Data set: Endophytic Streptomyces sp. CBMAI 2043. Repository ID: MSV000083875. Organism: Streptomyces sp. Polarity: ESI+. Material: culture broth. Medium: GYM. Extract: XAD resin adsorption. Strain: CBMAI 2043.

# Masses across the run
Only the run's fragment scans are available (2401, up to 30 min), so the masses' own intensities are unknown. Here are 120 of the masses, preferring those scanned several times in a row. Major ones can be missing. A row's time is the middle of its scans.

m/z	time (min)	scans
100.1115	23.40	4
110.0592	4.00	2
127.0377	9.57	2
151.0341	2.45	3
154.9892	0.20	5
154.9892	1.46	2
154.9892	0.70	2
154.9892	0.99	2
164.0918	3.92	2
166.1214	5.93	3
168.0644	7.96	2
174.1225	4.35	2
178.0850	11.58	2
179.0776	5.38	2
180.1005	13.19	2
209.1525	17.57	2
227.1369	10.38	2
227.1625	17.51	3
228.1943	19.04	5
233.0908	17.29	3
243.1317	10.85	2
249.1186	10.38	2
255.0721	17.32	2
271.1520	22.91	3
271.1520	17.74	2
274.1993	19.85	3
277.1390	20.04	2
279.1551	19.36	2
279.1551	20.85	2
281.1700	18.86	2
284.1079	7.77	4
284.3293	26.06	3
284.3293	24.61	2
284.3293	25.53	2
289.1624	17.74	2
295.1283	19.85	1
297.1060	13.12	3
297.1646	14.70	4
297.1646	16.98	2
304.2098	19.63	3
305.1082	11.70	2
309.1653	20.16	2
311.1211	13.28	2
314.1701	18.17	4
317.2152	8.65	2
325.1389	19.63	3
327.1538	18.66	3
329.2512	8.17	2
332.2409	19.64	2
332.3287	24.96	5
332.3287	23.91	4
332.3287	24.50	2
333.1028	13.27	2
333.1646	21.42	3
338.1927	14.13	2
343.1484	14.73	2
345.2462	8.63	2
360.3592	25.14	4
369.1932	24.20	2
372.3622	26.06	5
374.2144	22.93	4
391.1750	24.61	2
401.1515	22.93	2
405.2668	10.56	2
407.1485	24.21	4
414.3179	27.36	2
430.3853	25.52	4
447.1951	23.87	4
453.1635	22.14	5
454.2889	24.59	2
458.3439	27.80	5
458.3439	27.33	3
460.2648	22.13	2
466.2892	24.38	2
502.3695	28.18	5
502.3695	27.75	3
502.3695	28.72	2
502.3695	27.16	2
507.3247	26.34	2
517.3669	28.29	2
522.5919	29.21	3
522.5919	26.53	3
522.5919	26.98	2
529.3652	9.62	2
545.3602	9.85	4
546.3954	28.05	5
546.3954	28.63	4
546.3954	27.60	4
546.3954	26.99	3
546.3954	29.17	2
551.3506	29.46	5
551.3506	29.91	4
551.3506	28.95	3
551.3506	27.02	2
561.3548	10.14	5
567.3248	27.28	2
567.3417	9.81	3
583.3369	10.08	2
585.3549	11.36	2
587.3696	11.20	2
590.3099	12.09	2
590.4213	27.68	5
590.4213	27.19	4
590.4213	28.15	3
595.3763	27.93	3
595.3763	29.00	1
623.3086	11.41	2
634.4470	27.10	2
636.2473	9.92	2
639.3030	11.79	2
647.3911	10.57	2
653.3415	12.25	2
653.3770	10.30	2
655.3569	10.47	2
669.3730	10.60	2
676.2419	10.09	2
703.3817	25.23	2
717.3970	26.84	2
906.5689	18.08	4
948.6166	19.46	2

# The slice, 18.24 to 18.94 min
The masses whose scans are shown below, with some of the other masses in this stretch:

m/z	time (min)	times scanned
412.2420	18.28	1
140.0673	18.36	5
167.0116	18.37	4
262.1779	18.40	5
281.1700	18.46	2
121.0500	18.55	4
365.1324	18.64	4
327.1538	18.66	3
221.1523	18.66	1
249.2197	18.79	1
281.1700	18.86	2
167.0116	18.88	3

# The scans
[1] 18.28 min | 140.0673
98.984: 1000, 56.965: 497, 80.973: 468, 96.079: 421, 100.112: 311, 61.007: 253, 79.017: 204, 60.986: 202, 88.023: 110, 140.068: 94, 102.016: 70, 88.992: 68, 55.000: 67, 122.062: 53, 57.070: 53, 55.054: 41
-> Neutral losses: CO2 to 96.079. Fragments with one fitting formula: 57.070 C4H9+.

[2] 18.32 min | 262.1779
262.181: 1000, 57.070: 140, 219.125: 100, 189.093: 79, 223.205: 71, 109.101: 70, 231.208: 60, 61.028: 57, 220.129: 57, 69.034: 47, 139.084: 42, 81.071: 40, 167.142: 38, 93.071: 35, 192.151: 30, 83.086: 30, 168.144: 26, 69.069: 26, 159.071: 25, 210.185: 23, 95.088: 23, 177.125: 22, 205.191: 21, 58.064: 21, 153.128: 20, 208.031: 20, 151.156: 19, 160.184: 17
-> Best ion formula, uncertain: C16H24NO2+.

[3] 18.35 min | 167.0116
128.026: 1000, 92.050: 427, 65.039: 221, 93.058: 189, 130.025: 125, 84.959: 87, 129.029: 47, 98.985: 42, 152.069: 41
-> Fragments with one fitting formula: 92.050 C6H6N+.

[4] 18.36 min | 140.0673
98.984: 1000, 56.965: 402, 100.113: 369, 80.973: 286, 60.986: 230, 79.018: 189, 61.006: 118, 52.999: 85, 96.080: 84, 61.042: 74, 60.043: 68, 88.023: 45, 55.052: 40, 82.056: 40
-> Best ion formula, uncertain: C5H11NNaO2+. The call may need more than this one scan. Much of the strong signal is not assigned to this ion.

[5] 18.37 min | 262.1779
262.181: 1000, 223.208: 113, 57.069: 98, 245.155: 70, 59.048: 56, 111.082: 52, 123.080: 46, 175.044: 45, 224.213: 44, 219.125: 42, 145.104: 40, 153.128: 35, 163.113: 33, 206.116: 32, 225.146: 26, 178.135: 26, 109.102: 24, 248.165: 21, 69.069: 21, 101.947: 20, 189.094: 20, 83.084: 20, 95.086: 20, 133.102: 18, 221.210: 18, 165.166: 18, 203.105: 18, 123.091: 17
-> Ion formula C16H24NO2+; adduct and structure open.

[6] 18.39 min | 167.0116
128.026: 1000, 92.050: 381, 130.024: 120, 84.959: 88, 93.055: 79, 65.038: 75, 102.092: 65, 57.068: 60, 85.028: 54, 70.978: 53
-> Fragments with one fitting formula: 92.050 C6H6N+, 85.028 C4H5O2+.

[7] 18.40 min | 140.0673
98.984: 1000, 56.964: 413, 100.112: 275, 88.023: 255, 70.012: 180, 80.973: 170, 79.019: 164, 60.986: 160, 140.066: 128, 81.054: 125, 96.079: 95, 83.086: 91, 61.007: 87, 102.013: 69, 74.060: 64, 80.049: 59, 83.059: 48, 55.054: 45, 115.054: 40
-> Fragments with one fitting formula: 74.060 C3H8NO+.

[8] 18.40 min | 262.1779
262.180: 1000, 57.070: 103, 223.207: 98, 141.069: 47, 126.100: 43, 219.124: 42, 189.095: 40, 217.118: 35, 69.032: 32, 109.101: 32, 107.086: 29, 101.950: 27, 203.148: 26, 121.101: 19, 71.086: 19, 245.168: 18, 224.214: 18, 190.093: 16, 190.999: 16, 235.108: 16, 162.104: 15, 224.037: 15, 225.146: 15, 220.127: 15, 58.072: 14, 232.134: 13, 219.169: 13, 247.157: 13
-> Best ion formula, uncertain: C16H24NO2+.

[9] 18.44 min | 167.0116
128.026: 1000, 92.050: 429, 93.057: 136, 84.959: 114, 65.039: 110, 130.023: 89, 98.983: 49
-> No confident match or formula.

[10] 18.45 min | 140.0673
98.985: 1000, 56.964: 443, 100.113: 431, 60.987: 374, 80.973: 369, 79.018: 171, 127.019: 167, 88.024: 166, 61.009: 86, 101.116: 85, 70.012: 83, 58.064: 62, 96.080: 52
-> Not annotated.

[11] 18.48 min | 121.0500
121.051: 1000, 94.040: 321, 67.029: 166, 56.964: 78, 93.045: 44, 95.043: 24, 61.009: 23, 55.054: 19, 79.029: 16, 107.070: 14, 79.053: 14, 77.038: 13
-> Tentatively Purine, c1ncc2nc[nH]c2n1 (C5H4N4, [M+H]+). Estimated probability 0.69.
Candidates for C5H4N4 [M+H]+, with the chance of each: 0.69 Purine, c1ncc2nc[nH]c2n1 | 0.03 2,4,7,8-tetrazabicyclo[4.2.1]nona-1(8),2,4,6(9)-tetraene, C1=NC=Nc2cc1[nH]n2 | 0.28 other
Assigned peaks: 67.029: C3H3N2+ loss of C2H2N2 | 79.029: C4H3N2+ loss of CH2N2 | 94.040: C4H4N3+ loss of HCN | 121.051: precursor

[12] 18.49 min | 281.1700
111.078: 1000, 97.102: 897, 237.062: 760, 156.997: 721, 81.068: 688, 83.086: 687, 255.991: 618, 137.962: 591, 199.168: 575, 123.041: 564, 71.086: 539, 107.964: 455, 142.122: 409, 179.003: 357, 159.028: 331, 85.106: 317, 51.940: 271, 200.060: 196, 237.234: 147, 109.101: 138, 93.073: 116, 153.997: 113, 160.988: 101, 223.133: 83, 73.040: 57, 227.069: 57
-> Fragments with one fitting formula: 83.086 C6H11+, 73.040 C2H5N2O+, 71.086 C5H11+.

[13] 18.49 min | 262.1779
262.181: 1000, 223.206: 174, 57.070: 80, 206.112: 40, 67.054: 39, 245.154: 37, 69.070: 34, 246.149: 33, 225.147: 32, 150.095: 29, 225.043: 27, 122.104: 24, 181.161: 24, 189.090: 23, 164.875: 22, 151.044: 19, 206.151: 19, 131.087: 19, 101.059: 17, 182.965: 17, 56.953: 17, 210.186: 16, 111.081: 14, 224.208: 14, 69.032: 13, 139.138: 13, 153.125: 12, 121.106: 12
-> Ion formula C16H24NO2+; adduct and structure open.

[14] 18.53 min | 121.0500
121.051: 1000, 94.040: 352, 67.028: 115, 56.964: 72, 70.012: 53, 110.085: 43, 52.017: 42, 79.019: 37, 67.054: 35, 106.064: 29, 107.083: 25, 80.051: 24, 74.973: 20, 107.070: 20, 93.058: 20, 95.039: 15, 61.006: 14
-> Ion C5H5N4+, likely [M+H]+ of C5H4N4; structure open. The call may need more than this one scan. Estimated probability 0.70.
Candidates for C5H4N4 [M+H]+, with the chance of each: 0.51 Purine, c1ncc2nc[nH]c2n1 | 0.49 other
Assigned peaks: 67.028: C3H3N2+ loss of C2H2N2 | 94.040: C4H4N3+ loss of HCN | 121.051: precursor

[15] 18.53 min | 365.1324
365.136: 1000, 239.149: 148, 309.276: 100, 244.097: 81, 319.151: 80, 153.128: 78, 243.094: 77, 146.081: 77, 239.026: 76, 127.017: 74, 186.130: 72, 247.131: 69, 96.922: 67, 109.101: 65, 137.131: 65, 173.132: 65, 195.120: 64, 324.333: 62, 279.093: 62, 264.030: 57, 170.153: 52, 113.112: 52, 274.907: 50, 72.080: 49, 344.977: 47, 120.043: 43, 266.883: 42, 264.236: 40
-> Fragments with one fitting formula: 173.132 C13H17+, 153.128 C10H17O+, 146.081 C6H12NO3+, 109.101 C8H13+, 72.080 C4H10N+.

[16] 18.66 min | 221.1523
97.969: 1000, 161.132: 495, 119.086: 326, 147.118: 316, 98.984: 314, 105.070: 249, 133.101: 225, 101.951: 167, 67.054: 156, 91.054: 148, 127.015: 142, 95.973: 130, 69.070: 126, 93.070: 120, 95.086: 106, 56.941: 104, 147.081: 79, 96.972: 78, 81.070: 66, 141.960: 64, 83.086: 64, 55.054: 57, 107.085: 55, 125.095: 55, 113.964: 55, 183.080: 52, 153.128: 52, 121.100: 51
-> Ion formula C14H21O2+; adduct and structure open.

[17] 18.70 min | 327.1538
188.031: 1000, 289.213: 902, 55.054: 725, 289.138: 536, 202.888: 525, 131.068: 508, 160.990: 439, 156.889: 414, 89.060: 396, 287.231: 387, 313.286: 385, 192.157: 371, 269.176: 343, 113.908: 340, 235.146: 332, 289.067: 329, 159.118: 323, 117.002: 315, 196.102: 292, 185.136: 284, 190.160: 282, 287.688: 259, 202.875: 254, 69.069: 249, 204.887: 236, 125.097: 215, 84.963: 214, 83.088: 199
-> Fragments with one fitting formula: 89.060 C4H9O2+, 55.054 C4H7+. Often a marker: 89.060 (polyethylene glycol unit); isomers are possible.

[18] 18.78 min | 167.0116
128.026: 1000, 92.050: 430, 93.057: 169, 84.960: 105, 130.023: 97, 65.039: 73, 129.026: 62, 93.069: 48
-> Fragments with one fitting formula: 92.050 C6H6N+.

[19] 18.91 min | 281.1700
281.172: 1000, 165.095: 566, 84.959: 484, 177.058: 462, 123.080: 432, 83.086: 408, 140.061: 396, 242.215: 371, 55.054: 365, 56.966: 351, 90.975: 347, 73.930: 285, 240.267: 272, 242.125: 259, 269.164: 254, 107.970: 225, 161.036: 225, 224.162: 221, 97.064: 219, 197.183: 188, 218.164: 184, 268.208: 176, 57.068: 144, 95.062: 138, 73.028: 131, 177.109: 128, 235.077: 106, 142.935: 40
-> Fragments with one fitting formula: 73.028 C3H5O2+, 55.054 C4H7+.

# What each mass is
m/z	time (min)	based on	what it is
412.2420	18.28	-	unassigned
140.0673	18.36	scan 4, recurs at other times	tentatively C5H11NNaO2+ (the spectrum may be mixed) (perhaps background, or a peak's tail)
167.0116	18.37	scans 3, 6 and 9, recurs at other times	unassigned (perhaps background, or a peak's tail)
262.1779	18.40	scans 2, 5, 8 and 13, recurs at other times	tentatively C16H24NO2+ (perhaps background, or a peak's tail)
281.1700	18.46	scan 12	unassigned
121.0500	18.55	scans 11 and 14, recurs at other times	tentatively Purine, C5H4N4 [M+H]+ (perhaps background, or a peak's tail)
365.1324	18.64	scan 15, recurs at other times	unassigned (perhaps background, or a peak's tail)
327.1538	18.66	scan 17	unassigned
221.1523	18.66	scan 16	probably C14H21O2+
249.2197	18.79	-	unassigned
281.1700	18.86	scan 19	unassigned
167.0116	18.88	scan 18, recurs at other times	unassigned (perhaps background, or a peak's tail)